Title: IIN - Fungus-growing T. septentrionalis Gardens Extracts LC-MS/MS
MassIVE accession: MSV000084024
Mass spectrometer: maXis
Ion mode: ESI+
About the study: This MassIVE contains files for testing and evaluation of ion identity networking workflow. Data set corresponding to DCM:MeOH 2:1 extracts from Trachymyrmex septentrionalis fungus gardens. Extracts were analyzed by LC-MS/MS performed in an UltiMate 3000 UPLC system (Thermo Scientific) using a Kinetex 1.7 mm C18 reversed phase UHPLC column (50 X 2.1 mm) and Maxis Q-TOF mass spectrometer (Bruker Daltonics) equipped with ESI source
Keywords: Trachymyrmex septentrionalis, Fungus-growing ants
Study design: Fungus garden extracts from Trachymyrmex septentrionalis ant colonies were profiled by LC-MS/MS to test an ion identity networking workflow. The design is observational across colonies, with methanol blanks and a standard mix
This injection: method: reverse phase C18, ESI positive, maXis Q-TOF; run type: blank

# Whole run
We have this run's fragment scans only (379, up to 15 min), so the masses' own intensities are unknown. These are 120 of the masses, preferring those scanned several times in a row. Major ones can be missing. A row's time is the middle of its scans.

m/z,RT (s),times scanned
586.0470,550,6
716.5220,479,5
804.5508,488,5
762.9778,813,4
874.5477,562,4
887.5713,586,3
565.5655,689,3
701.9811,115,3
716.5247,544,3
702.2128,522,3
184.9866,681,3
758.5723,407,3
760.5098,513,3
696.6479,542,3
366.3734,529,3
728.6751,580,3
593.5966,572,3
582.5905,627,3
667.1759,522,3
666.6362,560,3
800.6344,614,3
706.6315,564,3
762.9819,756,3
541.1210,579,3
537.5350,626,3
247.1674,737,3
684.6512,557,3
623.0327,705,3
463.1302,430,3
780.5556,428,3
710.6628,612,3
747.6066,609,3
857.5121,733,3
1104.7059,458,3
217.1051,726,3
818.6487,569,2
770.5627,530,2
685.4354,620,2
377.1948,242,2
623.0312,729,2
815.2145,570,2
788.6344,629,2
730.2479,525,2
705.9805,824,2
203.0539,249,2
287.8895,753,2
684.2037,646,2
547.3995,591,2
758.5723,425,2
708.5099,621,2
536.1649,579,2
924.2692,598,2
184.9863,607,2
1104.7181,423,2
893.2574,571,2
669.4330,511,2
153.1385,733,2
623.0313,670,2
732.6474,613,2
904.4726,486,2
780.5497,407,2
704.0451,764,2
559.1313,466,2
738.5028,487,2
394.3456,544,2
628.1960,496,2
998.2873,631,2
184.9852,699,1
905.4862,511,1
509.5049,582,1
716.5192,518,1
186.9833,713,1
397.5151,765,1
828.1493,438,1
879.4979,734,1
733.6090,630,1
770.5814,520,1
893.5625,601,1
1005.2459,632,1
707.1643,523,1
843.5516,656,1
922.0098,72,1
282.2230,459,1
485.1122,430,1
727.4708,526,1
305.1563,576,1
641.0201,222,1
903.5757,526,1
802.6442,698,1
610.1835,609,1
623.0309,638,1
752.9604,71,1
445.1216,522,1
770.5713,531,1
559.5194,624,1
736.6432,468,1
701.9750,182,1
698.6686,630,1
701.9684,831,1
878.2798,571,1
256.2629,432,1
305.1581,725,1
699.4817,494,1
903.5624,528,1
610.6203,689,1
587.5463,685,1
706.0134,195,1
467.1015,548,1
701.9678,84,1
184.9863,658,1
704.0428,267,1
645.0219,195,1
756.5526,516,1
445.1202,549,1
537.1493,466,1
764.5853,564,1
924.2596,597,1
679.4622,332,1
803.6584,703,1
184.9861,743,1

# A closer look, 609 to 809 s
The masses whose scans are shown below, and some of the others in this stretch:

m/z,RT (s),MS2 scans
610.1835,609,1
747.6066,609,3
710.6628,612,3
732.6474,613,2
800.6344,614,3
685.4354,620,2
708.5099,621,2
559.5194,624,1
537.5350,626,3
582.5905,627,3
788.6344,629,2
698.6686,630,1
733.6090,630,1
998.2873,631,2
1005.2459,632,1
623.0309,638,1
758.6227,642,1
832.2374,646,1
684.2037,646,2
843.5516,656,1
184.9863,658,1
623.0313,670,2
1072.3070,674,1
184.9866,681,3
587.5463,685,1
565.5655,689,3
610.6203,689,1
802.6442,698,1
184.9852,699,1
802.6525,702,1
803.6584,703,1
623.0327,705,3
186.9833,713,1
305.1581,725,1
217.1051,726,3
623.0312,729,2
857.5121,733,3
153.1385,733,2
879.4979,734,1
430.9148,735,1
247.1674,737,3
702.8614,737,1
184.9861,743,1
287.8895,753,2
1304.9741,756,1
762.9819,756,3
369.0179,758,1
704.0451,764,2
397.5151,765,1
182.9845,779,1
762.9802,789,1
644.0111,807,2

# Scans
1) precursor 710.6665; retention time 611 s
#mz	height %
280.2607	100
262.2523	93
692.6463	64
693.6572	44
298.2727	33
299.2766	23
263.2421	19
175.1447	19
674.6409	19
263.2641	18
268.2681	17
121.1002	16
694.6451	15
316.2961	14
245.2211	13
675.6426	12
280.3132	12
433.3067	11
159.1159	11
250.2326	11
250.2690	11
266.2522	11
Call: Tentative composition C44H88NO5+.

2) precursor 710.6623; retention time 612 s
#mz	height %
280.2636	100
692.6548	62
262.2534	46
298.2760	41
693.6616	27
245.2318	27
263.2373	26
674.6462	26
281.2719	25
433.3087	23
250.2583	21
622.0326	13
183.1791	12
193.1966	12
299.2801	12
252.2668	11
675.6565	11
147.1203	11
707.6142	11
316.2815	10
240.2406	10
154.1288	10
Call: A weak lead: Cer 44:1;O4, C44H87NO5, [M+H]+.
Fragment ions: 692.6548 C44H86NO4+ (H2O lost); 674.6462 C44H84NO3+ (2 H2O lost); 298.2760 C18H36NO2+; 280.2636 C18H34NO+; 263.2373 C18H31O+; 262.2534 C18H32N+; 252.2668 C17H34N+; 193.1966 C14H25+

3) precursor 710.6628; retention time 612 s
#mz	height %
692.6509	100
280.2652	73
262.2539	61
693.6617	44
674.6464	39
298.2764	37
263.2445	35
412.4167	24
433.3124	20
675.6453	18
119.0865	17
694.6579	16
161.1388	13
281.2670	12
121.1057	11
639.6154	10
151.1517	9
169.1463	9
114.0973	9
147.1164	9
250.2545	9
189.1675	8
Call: Likely formula C44H87NO5 ([M+H]+, ion C44H88NO5+). Likely class: Sphingolipids.
Fragment ions: 692.6509 C44H86NO4+ (H2O lost); 674.6464 C44H84NO3+ (2 H2O lost); 412.4167 C26H54NO2+; 298.2764 C18H36NO2+; 280.2652 C18H34NO+; 262.2539 C18H32N+; 250.2545 C17H32N+; 147.1164 C11H15+; 119.0865 C9H11+

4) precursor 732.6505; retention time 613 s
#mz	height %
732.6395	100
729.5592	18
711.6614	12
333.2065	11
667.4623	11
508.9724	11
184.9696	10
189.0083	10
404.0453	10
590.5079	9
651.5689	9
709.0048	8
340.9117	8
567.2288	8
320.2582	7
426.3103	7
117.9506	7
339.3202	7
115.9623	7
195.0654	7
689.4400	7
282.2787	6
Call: Comes out with scan 2, and together they fit one molecule, C44H87NO5, as [M+H]+ there and [M+Na]+ here. That would make the ion C44H87NNaO5+.

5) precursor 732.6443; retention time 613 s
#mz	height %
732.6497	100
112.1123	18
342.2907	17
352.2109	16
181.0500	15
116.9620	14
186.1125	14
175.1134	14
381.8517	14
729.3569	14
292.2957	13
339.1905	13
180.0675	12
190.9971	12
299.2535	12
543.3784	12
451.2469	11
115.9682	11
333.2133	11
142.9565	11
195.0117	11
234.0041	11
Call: Appears at about the same time as scan 2, and together they fit one molecule, C44H87NO5, as [M+H]+ there and [M+Na]+ here. The ion is then C44H87NNaO5+.

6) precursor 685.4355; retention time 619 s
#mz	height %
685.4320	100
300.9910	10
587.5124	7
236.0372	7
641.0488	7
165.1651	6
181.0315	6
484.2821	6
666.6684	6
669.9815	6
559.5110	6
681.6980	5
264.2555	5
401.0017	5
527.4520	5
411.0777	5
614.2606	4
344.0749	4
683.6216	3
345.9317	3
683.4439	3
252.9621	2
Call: The ion is C42H63NaO4P+. Another ion of the same compound would help confirm this.

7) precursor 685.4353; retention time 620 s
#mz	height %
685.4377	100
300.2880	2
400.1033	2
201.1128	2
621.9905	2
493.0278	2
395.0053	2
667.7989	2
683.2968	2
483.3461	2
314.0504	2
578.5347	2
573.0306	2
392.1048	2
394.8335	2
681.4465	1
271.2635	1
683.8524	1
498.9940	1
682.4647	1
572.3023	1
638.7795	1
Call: The ion is C42H63NaO4P+. Another ion of the same compound would help confirm this.

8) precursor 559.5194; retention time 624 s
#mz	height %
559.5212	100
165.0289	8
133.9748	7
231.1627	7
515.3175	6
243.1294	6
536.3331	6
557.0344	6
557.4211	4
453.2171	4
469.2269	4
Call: Tentative composition C34H68N2NaO2+. Another ion of the same compound would help confirm this.

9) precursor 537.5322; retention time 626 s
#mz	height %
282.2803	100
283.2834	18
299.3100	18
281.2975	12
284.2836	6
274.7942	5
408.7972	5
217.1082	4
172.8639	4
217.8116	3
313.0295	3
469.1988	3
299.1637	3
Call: Likely formula C34H68N2O2 ([M+H]+, ion C34H69N2O2+). A better scan would help confirm this.
Fragment ions: 282.2803 C18H36NO+

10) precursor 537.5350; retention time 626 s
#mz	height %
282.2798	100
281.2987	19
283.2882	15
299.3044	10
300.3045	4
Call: Likely formula C34H68N2O2 ([M+H]+, ion C34H69N2O2+). A better scan would help confirm this.
Fragment ions: 299.3044 C18H39N2O+; 282.2798 C18H36NO+

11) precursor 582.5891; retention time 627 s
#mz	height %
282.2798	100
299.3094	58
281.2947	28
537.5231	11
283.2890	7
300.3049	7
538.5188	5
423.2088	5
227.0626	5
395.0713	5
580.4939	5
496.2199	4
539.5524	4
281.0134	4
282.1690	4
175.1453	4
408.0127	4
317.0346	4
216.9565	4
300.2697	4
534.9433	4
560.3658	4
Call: Tentative composition C36H76N3O2+. A better scan would help confirm this.
Fragment ions: 539.5524 C34H71N2O2+ (C2H5N lost); 282.2798 C18H36NO+; 281.2947 C18H37N2+; 175.1453 C8H19N2O2+
Possible structures for C36H72N2O2 [M+NH4]+ (probability): N-[2-(hexadecanoylamino)ethyl]octadecanamide, CCCCCCCCCCCCCCCCCC(=O)NCCNC(=O)CCCCCCCCCCCCCCC, p=0.30; none of these, p=0.70

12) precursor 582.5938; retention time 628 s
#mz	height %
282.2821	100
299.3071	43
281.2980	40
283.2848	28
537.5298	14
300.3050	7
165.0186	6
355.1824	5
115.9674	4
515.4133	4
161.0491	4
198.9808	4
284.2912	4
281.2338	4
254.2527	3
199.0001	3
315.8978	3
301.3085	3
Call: Tentative composition C36H76N3O2+. A better scan would help confirm this. Much of the strong signal is not assigned to this ion.

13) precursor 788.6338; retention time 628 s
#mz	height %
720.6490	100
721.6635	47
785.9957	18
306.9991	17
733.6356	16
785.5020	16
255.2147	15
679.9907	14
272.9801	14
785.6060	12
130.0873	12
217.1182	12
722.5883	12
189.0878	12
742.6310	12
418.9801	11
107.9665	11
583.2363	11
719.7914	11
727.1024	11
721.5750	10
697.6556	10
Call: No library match. No confident formula. Losses from the precursor: CH2O2 to 742.6310. Low-mass fragments fit 130.0873 C6H12NO2+.

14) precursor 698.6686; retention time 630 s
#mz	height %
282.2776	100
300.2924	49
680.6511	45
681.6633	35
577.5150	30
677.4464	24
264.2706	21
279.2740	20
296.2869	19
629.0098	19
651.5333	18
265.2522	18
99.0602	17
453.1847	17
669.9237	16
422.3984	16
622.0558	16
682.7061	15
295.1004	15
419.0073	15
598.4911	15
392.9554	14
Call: A weak lead: Cer 43:0;O4, C43H87NO5, [M+H]+.

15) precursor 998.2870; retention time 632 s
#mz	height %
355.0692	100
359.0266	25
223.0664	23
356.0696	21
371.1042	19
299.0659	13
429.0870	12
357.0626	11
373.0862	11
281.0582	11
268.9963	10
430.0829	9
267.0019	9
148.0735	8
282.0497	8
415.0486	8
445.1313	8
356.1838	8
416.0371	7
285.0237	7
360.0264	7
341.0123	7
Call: Reads as siloxane background ion. A better scan would help confirm this.

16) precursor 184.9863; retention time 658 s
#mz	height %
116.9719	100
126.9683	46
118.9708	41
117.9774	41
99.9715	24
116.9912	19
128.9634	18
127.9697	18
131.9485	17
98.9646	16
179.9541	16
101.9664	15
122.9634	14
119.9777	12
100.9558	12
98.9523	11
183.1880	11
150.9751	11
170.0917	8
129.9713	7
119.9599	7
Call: Reads as inorganic or metal-containing ion.

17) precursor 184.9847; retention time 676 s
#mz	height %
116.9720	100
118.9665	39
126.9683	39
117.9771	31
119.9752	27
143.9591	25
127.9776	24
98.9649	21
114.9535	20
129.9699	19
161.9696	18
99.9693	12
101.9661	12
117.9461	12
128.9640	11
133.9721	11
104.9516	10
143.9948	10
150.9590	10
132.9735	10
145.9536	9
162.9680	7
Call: Reads as inorganic or metal-containing ion. A better scan would help confirm this.

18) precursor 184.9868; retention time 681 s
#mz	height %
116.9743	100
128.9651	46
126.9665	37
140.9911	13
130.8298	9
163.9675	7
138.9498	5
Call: Reads as inorganic or metal-containing ion.

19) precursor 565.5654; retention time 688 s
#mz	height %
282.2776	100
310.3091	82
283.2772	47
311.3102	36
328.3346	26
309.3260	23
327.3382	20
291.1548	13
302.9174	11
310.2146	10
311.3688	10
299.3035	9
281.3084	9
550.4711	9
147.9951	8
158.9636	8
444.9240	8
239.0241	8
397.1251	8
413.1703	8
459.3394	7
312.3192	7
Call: Tentatively N-[2-(hexadecanoylamino)ethyl]octadecanamide, CCCCCCCCCCCCCCCCCC(=O)NCCNC(=O)CCCCCCCCCCCCCCC or a related isomer (C36H72N2O2, [M+H]+).
Fragment ions: 327.3382 C20H43N2O+; 311.3688 C22H47+; 310.3091 C20H40NO+; 309.3260 C20H41N2+; 299.3035 C18H39N2O+; 282.2776 C18H36NO+

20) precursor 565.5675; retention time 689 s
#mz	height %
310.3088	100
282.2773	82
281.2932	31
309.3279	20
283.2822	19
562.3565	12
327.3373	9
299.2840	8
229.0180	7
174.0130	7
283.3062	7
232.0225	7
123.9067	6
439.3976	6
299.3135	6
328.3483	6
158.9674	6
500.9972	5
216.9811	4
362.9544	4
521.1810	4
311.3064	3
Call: [M+H]+ of C36H72N2O2; probably N-[2-(hexadecanoylamino)ethyl]octadecanamide, CCCCCCCCCCCCCCCCCC(=O)NCCNC(=O)CCCCCCCCCCCCCCC or a near isomer. Likely class: Fatty Acyls. A better scan would help confirm this.
Fragment ions: 327.3373 C20H43N2O+; 310.3088 C20H40NO+; 309.3279 C20H41N2+; 282.2773 C18H36NO+; 281.2932 C18H37N2+

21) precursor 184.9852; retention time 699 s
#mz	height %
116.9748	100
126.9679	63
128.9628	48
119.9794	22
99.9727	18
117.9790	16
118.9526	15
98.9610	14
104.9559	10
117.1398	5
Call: Reads as inorganic or metal-containing ion.

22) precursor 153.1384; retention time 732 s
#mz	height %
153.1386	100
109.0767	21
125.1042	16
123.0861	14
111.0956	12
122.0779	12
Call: The ion is C9H17N2+.

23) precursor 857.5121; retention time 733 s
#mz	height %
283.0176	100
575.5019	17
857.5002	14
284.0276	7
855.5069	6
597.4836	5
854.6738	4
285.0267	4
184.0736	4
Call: Likely formula C43H79O13P ([M+Na]+, ion C43H79NaO13P+). Likely class: Glycerophospholipids.

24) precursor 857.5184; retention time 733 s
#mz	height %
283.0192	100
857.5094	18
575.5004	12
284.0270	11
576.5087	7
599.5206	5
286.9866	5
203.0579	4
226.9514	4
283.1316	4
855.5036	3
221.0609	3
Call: Likely formula C43H79O13P ([M+Na]+, ion C43H79NaO13P+). Likely class: Glycerophospholipids.

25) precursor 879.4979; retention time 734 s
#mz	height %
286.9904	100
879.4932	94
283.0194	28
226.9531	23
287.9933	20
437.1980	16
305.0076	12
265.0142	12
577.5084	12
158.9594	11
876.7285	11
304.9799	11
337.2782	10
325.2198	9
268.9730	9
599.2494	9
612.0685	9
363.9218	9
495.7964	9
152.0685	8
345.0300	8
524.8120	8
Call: Comes out with scan 23, and the two masses fit one molecule, C43H79O13P, as [M+Na]+ there and [M+2Na-H]+ here. From this scan alone: Probably PI 36:5, C45H77O13P, as [M+Na]+.
Fragment ions: 879.4932 precursor; 325.2198 C15H33O7+

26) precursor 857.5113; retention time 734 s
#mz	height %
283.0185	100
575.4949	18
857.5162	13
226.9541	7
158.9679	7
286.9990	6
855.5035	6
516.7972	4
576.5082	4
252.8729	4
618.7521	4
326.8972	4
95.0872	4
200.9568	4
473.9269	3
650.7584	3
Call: Elutes with scan 25, and together they fit one molecule, C45H77O13P, as [M+Na]+ there and [M+H]+ here. Without that clue: Probably PI 34:2, C43H79O13P, as [M+Na]+.
Fragment ions: 857.5162 precursor; 283.0185 C6H13NaO9P+

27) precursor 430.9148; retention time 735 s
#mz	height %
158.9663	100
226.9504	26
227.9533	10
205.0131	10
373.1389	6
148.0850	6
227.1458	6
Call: Reads as salt cluster ion.

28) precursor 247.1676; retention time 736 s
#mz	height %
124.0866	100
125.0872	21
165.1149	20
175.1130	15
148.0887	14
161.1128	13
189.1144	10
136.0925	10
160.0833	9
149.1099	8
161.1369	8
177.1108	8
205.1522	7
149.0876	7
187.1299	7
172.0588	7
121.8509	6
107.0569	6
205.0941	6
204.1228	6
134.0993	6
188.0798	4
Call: The ion is C12H19N6+. A better scan would help confirm this.
Fragment ions: 204.1228 C10H14N5+ (C2H5N lost); 189.1144 C10H13N4+ (C2H6N2 lost); 124.0866 C6H10N3+ (C6H9N3 lost)

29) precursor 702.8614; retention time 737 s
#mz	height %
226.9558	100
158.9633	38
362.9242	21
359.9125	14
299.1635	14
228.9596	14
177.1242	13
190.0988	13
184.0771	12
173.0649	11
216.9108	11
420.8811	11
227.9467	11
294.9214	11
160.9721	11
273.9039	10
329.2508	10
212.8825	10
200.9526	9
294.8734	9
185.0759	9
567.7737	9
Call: Reads as salt cluster ion. A better scan would help confirm this.

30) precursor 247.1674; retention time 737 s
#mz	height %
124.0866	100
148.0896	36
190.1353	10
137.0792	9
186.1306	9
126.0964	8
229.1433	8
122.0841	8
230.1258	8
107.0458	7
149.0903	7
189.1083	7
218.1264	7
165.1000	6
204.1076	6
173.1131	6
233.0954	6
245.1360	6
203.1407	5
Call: The ion is C12H19N6+. A better scan would help confirm this.
Fragment ions: 190.1353 C11H16N3+ (CH3N3 lost); 124.0866 C6H10N3+ (C6H9N3 lost)

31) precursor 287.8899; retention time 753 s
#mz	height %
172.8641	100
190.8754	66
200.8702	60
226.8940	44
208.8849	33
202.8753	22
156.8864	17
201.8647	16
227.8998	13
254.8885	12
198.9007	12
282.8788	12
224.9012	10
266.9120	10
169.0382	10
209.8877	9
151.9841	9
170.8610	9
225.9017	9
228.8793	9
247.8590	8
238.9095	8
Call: Tentative composition C4H5Cl2KNO5S+. A better scan would help confirm this.
Fragment ions: 247.8590 CHCl2KNO5S+ (C3H4 lost); 224.9012 C3H3ClKO5S+ (CH2ClN lost); 198.9007 C4HCl2O3S+; 172.8641 Cl2KO2S+ (C4H5NO3 lost)

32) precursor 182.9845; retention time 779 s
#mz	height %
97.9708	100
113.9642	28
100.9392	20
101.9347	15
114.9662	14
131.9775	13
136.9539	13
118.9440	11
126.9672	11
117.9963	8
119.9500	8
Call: Reads as inorganic or metal-containing ion.

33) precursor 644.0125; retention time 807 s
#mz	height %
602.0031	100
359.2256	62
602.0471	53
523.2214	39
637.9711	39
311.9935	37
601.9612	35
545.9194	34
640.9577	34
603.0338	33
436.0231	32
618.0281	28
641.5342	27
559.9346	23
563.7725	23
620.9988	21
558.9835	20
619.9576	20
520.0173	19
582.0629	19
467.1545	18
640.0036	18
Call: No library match. No confident formula. Losses from the precursor: C2H2O to 602.0031.

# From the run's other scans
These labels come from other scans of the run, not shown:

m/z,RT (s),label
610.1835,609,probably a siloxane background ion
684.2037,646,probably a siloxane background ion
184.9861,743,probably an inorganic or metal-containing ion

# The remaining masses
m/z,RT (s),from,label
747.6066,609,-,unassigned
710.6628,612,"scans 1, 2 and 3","tentatively Cer 44:1;O4, C44H87NO5 [M+H]+"
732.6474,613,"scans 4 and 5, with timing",probably [M+Na]+ of the molecule that gives 710.6628 (tentatively Cer 44:1;O4)
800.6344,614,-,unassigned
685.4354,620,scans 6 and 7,probably C42H63NaO4P+
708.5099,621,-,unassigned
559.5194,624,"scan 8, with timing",probably [M+Na]+ of the molecule that gives 537.5350 (C34H68N2O2)
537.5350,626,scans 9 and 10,probably C34H68N2O2 [M+H]+
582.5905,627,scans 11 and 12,tentatively C36H76N3O2+
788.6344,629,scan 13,unassigned
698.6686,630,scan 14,"tentatively Cer 43:0;O4, C43H87NO5 [M+H]+"
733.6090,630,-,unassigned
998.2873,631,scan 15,probably a siloxane background ion
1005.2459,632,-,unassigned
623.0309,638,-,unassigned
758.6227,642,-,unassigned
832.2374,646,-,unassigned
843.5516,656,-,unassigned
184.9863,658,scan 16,probably an inorganic or metal-containing ion
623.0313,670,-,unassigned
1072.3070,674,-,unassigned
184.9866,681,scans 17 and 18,probably an inorganic or metal-containing ion
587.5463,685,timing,"probably [M+Na]+ of the molecule that gives 565.5655 (likely N-[2-(hexadecanoylamino)ethyl]octadecanamide or an isomer), usually a lab contaminant"
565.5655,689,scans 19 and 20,"likely N-[2-(hexadecanoylamino)ethyl]octadecanamide or an isomer, C36H72N2O2 [M+H]+, usually a lab contaminant"
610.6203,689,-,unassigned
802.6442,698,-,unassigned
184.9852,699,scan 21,probably an inorganic or metal-containing ion
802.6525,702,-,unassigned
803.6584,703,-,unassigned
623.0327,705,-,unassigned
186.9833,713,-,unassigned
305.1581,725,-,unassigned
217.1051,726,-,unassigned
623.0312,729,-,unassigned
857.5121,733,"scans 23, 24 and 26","likely PI 34:2, C43H79O13P [M+Na]+"
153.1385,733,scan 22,probably C9H17N2+
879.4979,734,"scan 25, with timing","likely PI 36:5, C45H77O13P [M+Na]+, though it may just be [M+2Na-H]+ of the molecule that gives 857.5121 (likely PI 34:2)"
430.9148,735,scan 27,probably a salt cluster ion
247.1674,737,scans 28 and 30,probably C12H19N6+
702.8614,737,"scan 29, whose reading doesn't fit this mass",unassigned
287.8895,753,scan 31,tentatively C4H5Cl2KNO5S+
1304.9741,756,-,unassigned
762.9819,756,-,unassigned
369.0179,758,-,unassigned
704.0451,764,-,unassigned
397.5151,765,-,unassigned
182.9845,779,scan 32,probably an inorganic or metal-containing ion
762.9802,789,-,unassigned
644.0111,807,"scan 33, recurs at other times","unassigned (perhaps background, or a peak's tail)"

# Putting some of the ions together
- At 612 s, 2 masses probably come from one molecule, tentatively Cer 44:1;O4 (C44H87NO5): 710.6628 [M+H]+ and 732.6474 [M+Na]+.
- At 626 s, 2 masses probably come from one molecule, C34H68N2O2: 537.5350 [M+H]+ and 559.5194 [M+Na]+.
- At 689 s, 2 masses probably come from one molecule, likely N-[2-(hexadecanoylamino)ethyl]octadecanamide or an isomer (C36H72N2O2), usually a lab contaminant: 565.5655 [M+H]+ and 587.5463 [M+Na]+.